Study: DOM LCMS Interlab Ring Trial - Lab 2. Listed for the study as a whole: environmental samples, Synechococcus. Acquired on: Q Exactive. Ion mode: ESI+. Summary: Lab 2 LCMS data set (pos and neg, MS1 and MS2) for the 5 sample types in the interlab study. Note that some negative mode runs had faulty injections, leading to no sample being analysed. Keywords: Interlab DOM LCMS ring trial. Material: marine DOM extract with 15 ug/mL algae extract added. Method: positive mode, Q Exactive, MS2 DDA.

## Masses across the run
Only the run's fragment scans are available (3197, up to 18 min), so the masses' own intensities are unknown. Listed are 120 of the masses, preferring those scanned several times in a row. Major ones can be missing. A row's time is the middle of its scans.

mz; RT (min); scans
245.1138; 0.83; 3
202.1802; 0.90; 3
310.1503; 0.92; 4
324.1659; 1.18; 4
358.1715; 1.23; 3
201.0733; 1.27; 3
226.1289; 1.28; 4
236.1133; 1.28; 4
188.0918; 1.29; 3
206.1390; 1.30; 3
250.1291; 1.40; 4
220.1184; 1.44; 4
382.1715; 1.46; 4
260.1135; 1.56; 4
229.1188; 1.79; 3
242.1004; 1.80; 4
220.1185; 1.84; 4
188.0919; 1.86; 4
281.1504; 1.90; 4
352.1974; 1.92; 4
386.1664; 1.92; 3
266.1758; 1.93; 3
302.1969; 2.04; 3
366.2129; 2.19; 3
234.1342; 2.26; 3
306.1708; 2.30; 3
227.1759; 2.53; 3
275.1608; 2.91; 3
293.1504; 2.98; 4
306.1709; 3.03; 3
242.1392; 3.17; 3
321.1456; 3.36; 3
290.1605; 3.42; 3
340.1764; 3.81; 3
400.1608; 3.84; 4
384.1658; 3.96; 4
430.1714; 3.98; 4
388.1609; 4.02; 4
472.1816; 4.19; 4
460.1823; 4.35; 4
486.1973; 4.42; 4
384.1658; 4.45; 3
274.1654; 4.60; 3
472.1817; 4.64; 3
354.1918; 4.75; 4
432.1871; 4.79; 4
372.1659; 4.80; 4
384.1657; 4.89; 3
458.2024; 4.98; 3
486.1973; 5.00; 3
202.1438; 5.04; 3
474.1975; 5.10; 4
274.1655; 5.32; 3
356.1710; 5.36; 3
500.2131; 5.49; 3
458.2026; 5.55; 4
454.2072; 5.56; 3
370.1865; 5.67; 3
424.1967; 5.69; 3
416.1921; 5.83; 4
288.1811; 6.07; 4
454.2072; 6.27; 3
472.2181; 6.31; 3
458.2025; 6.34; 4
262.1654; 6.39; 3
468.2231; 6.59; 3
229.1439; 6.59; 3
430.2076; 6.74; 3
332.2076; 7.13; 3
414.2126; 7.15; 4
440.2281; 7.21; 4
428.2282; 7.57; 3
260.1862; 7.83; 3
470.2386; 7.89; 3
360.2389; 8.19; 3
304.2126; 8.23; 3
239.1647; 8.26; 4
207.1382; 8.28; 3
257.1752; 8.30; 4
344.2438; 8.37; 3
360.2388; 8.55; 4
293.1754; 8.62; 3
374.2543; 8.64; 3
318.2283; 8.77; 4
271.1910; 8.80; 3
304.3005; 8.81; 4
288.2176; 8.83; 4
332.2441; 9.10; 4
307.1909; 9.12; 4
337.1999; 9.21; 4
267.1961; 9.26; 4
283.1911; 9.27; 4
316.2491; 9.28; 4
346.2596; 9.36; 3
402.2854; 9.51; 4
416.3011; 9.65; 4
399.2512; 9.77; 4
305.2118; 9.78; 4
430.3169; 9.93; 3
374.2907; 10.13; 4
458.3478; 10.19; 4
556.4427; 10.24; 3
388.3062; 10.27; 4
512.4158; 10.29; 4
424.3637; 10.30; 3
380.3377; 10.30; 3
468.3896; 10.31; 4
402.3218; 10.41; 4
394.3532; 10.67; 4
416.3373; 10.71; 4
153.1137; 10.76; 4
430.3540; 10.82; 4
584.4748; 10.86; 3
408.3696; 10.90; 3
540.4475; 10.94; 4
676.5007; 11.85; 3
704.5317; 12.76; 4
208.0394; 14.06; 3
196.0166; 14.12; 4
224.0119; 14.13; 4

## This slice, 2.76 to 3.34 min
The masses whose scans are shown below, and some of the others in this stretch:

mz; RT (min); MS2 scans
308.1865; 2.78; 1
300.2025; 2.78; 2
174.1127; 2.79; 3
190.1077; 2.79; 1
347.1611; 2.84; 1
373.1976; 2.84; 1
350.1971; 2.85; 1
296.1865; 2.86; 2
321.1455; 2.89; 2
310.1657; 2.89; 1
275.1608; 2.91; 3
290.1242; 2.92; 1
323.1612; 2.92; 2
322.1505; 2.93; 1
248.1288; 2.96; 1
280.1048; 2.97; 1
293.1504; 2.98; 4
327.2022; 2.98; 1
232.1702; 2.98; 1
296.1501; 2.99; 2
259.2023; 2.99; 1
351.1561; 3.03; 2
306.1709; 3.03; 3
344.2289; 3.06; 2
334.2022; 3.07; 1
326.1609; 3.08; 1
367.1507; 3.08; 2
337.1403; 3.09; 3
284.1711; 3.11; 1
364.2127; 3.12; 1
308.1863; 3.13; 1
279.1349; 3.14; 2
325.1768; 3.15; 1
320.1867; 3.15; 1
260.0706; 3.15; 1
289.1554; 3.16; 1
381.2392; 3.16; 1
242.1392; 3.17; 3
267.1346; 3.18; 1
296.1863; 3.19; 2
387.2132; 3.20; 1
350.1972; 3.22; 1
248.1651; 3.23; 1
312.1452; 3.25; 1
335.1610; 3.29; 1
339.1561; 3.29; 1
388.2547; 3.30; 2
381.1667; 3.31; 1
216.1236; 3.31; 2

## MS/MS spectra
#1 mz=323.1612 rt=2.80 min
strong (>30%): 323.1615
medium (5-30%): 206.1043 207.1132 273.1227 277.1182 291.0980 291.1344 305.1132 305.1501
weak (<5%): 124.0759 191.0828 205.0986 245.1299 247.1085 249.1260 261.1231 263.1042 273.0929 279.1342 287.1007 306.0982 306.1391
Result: Tentative composition C16H23N2O5+. Estimated probability 0.88.
Peak formulas, by exact mass: 124.0759 = C7H10NO+ | 206.1043 = C11H14N2O2+• | 207.1132 = C11H15N2O2+ | 247.1085 = C13H15N2O3+ | 261.1231 = C14H17N2O3+ | 273.1227 = C15H17N2O3+ | 277.1182 = C14H17N2O4+ | 279.1342 = C14H19N2O4+ | 291.1344 = C15H19N2O4+ | 305.1501 = C16H21N2O4+ | 323.1615 = C16H23N2O5+ precursor

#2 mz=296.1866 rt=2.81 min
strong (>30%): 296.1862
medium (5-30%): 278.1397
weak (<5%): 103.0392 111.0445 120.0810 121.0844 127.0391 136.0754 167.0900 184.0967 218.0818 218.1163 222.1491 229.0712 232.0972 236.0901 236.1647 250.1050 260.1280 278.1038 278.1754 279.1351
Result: Ion formula C16H26NO4+; adduct and structure open. A better scan would help confirm this.

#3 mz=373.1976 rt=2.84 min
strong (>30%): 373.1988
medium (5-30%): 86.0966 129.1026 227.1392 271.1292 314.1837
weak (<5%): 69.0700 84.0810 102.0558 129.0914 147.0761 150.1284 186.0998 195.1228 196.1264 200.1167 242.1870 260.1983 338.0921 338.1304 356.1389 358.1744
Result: Neutral losses: C6H10O4 to 227.1392. Fragments with one fitting formula: 150.1284 C10H16N+, 147.0761 C5H11N2O3+, 129.1026 C6H13N2O+, 129.0914 C7H13O2+, 102.0558 C4H8NO2+, 86.0966 C5H12N+, 84.0810 C5H10N+, 69.0700 C5H9+. Tentative formulas, best first: C17H29N2O7+ 0.39. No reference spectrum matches.

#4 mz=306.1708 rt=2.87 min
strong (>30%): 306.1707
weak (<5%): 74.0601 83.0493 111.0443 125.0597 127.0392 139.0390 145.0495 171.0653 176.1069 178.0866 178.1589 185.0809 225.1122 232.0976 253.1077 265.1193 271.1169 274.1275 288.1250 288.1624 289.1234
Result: Fragments with one fitting formula: 139.0390 C7H7O3+, 127.0392 C6H7O3+, 125.0597 C7H9O2+, 111.0443 C6H7O2+, 83.0493 C5H7O+, 74.0601 C3H8NO+. No confident formula. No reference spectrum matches.

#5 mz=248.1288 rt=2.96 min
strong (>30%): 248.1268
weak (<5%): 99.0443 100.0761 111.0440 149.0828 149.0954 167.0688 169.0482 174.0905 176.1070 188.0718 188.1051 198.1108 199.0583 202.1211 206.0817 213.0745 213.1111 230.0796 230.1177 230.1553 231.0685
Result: Neutral losses: H2O to 230.1177, C3H6 to 206.0817. Tentative formulas, best first: C14H18NO3+ 0.77. If right, neutral C14H17NO3, [M+H]+. Assuming C14H18NO3+: assigned ions: 230.1177 C14H16NO2+, 206.0817 C11H12NO3+, 188.0718 C11H10NO2+, 176.1070 C11H14NO+, 174.0905 C11H12NO+, 149.0954 C10H13O+, 111.0440 C6H7O2+, 100.0761 C5H10NO+, 99.0443 C5H7O2+. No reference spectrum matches.

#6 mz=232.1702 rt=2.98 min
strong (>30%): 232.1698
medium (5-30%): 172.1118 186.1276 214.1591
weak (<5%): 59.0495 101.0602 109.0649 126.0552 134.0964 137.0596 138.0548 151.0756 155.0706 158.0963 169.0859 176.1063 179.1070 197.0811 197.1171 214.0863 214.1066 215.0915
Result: Likely formula C15H21NO ([M+H]+, ion C15H22NO+). Estimated probability 0.83.
Peak formulas, by exact mass: 59.0495 = C3H7O+ | 109.0649 = C7H9O+ | 134.0964 = C9H12N+ | 158.0963 = C11H12N+ | 172.1118 = C12H14N+ | 176.1063 = C11H14NO+ | 186.1276 = C13H16N+ | 214.1591 = C15H20N+ | 232.1698 = C15H22NO+ precursor

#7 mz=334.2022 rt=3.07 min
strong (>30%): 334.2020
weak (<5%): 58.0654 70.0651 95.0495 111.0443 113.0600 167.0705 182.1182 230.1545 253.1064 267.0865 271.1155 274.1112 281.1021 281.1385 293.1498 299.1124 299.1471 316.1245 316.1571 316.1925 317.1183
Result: Neutral losses: H2O to 316.1925. Fragments with one fitting formula: 113.0600 C6H9O2+, 111.0443 C6H7O2+, 95.0495 C6H7O+, 70.0651 C4H8N+, 58.0654 C3H8N+. No confident formula. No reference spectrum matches.

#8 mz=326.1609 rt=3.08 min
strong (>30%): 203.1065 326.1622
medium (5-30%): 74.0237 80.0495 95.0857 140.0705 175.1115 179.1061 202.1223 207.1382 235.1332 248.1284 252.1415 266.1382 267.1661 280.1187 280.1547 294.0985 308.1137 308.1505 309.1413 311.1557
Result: Neutral losses: H2O to 308.1505, CH2O2 to 280.1547, C2H6O to 280.1187. Tentative formulas, best first: C16H24NO6+ 0.88. If right, neutral C16H23NO6, [M+H]+. Assuming C16H24NO6+: fragment formulas: 308.1505 C16H22NO5+, 280.1547 C15H22NO4+, 280.1187 C14H18NO5+, 266.1382 C14H20NO4+, 248.1284 C14H18NO3+, 235.1332 C14H19O3+, 207.1382 C13H19O2+, 203.1065 C13H15O2+, 202.1223 C13H16NO+, 179.1061 C11H15O2+, 175.1115 C12H15O+, 140.0705 C7H10NO2+, 95.0857 C7H11+, 80.0495 C5H6N+, 74.0237 C2H4NO2+. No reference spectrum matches.

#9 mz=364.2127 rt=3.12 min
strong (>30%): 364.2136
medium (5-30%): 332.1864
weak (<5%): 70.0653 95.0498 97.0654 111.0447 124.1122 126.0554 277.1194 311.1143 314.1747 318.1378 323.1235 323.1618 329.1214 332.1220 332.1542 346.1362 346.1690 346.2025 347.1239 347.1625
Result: Likely formula C20H29NO5 ([M+H]+, ion C20H30NO5+). Estimated probability 0.80.
Peak formulas, by exact mass: 111.0447 = C6H7O2+ | 124.1122 = C8H14N+ | 314.1747 = C19H24NO3+ | 332.1864 = C19H26NO4+ | 346.2025 = C20H28NO4+ | 364.2136 = C20H30NO5+ precursor

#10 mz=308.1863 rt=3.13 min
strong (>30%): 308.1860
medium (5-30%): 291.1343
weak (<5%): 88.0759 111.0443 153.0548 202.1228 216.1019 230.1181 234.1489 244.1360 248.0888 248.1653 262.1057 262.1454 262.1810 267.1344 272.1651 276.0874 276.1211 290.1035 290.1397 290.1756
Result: Tentative composition C17H26NO4+.

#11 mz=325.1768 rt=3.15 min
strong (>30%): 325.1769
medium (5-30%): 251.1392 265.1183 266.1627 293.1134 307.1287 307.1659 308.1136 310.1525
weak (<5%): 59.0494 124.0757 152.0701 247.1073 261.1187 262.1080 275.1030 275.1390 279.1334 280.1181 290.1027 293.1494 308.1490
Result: Tentative composition C16H25N2O5+. Estimated probability 0.69.
Peak formulas, by exact mass: 59.0494 = C3H7O+ | 124.0757 = C7H10NO+ | 152.0701 = C8H10NO2+ | 247.1073 = C13H15N2O3+ | 251.1392 = C13H19N2O3+ | 262.1080 = C14H16NO4+ | 265.1183 = C13H17N2O4+ | 266.1627 = C14H22N2O3+• | 275.1390 = C15H19N2O3+ | 279.1334 = C14H19N2O4+ | 280.1181 = C14H18NO5+ | 293.1494 = C15H21N2O4+ | 307.1659 = C16H23N2O4+ | 308.1490 = C16H22NO5+ | 310.1525 = C15H22N2O5+• | 325.1769 = C16H25N2O5+ precursor

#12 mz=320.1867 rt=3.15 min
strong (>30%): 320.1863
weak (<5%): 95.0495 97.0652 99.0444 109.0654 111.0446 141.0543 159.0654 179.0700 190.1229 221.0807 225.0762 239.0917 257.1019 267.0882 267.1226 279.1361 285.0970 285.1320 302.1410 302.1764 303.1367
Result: Tentative composition C18H26NO4+. Estimated probability 0.57.
Peak formulas, by exact mass: 95.0495 = C6H7O+ | 97.0652 = C6H9O+ | 99.0444 = C5H7O2+ | 109.0654 = C7H9O+ | 111.0446 = C6H7O2+ | 141.0543 = C7H9O3+ | 159.0654 = C7H11O4+ | 179.0700 = C10H11O3+ | 190.1229 = C12H16NO+ | 221.0807 = C12H13O4+ | 302.1764 = C18H24NO3+ | 320.1863 = C18H26NO4+ precursor

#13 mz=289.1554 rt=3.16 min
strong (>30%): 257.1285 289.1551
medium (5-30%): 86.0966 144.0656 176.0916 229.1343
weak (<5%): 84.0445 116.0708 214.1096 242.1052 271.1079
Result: [M+H]+ of C16H20N2O3; best candidate, uncertain: COC(=O)c1ccc(C)cc1C1=NC(C)(C(C)C)C(=O)N1. Estimated probability 0.60.
Chance of each structure for C16H20N2O3 [M+H]+: 60% COC(=O)c1ccc(C)cc1C1=NC(C)(C(C)C)C(=O)N1 | 16% Imazamethabenz methyl (meta), COC(=O)c1cc(C)ccc1C1=NC(C)(C(C)C)C(=O)N1 | 6% Rollipyrrole, C=CC1=C(C)C(=O)NC1(C=C1NC(=O)C(CC)=C1C)OC | 4% CCC1=C(C)C(=O)NC1=Cc1[nH]c(C)c(C(=O)OC)c1C | 14% something else
Peak formulas, by exact mass: 86.0966 = C5H12N+ | 116.0708 = C5H10NO2+ | 144.0656 = C6H10NO3+ | 229.1343 = C14H17N2O+ | 257.1285 = C15H17N2O2+ | 289.1551 = C16H21N2O3+ precursor

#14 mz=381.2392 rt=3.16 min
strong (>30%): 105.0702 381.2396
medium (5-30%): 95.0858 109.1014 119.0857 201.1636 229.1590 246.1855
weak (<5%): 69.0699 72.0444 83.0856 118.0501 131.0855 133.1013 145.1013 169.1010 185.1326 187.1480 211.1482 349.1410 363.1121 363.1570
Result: Tentative composition C20H33N2O5+. This ion alone may not settle the call. Estimated probability 0.65.
Peak formulas, by exact mass: 83.0856 = C6H11+ | 95.0858 = C7H11+ | 105.0702 = C8H9+ | 109.1014 = C8H13+ | 118.0501 = C4H8NO3+ | 119.0857 = C9H11+ | 131.0855 = C10H11+ | 145.1013 = C11H13+ | 169.1010 = C13H13+ | 187.1480 = C14H19+ | 201.1636 = C15H21+ | 229.1590 = C16H21O+ | 246.1855 = C16H24NO+ | 381.2396 = C20H33N2O5+ precursor

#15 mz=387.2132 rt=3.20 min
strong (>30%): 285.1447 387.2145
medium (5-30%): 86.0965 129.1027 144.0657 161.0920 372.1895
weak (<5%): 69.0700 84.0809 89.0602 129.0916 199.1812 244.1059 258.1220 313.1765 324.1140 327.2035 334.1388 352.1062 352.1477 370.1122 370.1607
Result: Fragments with one fitting formula: 161.0920 C6H13N2O3+, 144.0657 C6H10NO3+, 129.1027 C6H13N2O+, 129.0916 C7H13O2+, 89.0602 C4H9O2+, 86.0965 C5H12N+, 84.0809 C5H10N+, 69.0700 C5H9+. Tentative formulas, best first: C18H31N2O7+ 0.27. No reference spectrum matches.

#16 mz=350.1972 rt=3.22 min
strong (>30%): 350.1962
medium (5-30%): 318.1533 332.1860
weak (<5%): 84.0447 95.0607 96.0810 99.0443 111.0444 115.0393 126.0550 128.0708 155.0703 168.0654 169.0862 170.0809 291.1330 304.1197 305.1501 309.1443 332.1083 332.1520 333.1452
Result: Neutral losses: H2O to 332.1860. Fragments with one fitting formula: 155.0703 C8H11O3+, 128.0708 C6H10NO2+, 126.0550 C6H8NO2+, 115.0393 C5H7O3+, 111.0444 C6H7O2+, 99.0443 C5H7O2+, 96.0810 C6H10N+, 95.0607 C5H7N2+, 84.0447 C4H6NO+. No confident formula. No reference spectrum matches.

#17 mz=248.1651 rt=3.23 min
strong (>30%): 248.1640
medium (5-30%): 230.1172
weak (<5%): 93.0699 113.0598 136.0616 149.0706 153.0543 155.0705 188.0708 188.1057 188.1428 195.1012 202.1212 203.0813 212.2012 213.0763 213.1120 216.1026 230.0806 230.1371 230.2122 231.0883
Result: Tentative composition C15H22NO2+.

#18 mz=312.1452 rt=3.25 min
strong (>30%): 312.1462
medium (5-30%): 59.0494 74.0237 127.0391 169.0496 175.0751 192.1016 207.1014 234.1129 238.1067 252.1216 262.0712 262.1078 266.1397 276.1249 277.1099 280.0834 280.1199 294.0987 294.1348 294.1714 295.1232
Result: Likely formula C15H21NO6 ([M+H]+, ion C15H22NO6+). Estimated probability 0.86.
Chance of each structure for C15H21NO6 [M+H]+: 21% Domoic acid, CC(=CC=CC(C)C(=O)O)C1CNC(C(=O)O)C1CC(=O)O | 79% something else
Peak formulas, by exact mass: 59.0494 = C3H7O+ | 74.0237 = C2H4NO2+ | 127.0391 = C6H7O3+ | 169.0496 = C8H9O4+ | 175.0751 = C11H11O2+ | 192.1016 = C11H14NO2+ | 207.1014 = C12H15O3+ | 234.1129 = C13H16NO3+ | 238.1067 = C12H16NO4+ | 262.1078 = C14H16NO4+ | 266.1397 = C14H20NO4+ | 294.1348 = C15H20NO5+ | 312.1462 = C15H22NO6+ precursor

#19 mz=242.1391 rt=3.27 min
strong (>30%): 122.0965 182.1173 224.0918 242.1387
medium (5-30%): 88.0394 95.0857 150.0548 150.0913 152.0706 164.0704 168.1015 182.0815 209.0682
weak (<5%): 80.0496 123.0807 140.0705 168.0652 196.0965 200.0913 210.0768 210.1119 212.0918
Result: Ion formula C12H20NO4+; adduct and structure open. Estimated probability 1.00.
Peak formulas, by exact mass: 80.0496 = C5H6N+ | 88.0394 = C3H6NO2+ | 95.0857 = C7H11+ | 122.0965 = C8H12N+ | 150.0913 = C9H12NO+ | 152.0706 = C8H10NO2+ | 164.0704 = C9H10NO2+ | 168.1015 = C9H14NO2+ | 182.0815 = C9H12NO3+ | 182.1173 = C10H16NO2+ | 210.1119 = C11H16NO3+ | 242.1387 = C12H20NO4+ precursor

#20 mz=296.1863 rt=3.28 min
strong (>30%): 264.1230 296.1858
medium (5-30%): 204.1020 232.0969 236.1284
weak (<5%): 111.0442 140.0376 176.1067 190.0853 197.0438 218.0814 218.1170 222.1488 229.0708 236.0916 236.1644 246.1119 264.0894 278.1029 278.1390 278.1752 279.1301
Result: Tentative composition C16H26NO4+. A better scan would help confirm this.

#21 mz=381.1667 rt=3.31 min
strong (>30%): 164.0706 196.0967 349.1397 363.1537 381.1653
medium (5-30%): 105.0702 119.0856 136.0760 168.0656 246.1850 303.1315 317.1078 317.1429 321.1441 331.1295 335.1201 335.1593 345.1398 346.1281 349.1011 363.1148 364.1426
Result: Likely formula C18H24N2O7 ([M+H]+, ion C18H25N2O7+). Estimated probability 0.70.
Peak formulas, by exact mass: 105.0702 = C8H9+ | 119.0856 = C9H11+ | 136.0760 = C8H10NO+ | 164.0706 = C9H10NO2+ | 168.0656 = C8H10NO3+ | 196.0967 = C10H14NO3+ | 246.1850 = C16H24NO+ | 303.1315 = C13H21NO7+• | 321.1441 = C16H21N2O5+ | 331.1295 = C17H19N2O5+ | 335.1593 = C17H23N2O5+ | 346.1281 = C18H20NO6+ | 349.1397 = C17H21N2O6+ | 363.1537 = C18H23N2O6+ | 381.1653 = C18H25N2O7+ precursor

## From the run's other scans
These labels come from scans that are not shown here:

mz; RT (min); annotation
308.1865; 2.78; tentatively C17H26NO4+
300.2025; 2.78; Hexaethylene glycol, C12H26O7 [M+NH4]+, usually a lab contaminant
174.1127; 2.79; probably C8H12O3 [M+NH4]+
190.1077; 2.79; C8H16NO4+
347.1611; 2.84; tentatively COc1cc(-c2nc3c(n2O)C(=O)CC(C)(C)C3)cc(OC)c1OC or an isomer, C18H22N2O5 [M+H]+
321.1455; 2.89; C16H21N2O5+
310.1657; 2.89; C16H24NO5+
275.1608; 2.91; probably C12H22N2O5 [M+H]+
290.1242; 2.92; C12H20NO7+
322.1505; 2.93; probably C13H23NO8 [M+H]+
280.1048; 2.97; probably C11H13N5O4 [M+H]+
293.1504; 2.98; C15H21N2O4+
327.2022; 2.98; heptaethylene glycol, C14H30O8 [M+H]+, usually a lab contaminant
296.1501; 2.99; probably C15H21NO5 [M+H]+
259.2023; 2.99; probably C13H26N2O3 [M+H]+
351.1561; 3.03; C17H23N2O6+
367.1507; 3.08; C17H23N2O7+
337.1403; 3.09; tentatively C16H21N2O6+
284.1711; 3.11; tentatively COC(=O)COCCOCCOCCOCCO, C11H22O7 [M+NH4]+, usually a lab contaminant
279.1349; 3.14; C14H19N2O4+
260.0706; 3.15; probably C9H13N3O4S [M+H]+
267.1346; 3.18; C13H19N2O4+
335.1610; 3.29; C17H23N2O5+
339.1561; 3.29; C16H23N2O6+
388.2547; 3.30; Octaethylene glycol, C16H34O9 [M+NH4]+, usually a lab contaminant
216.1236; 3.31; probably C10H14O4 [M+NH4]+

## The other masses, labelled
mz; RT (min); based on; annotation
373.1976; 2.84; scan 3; unlabelled
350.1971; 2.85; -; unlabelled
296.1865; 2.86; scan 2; probably C16H26NO4+
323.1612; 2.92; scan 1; tentatively C16H23N2O5+
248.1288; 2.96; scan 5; unlabelled
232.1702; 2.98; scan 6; probably C15H21NO [M+H]+
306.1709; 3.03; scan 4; unlabelled
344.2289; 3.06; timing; probably [M+NH4]+ of the molecule that gives 327.2022 (heptaethylene glycol), usually a lab contaminant
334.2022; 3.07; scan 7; unlabelled
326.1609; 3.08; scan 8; unlabelled
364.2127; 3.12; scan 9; probably C20H29NO5 [M+H]+
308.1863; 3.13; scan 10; tentatively C17H26NO4+
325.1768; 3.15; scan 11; tentatively C16H25N2O5+
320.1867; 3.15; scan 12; tentatively C18H26NO4+
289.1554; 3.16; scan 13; tentatively COC(=O)c1ccc(C)cc1C1=NC(C)(C(C)C)C(=O)N1, C16H20N2O3 [M+H]+
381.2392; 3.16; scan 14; tentatively C20H33N2O5+
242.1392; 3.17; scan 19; C12H20NO4+
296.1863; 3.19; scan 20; tentatively C16H26NO4+
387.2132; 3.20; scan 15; unlabelled
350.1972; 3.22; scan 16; unlabelled
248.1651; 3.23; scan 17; tentatively C15H22NO2+
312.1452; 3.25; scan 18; probably C15H21NO6 [M+H]+
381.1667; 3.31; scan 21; probably C18H24N2O7 [M+H]+

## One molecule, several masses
- At 2.98 min, 2 masses probably come from one molecule, heptaethylene glycol (C14H30O8), usually a lab contaminant: 327.2022 [M+H]+ and 344.2289 [M+NH4]+.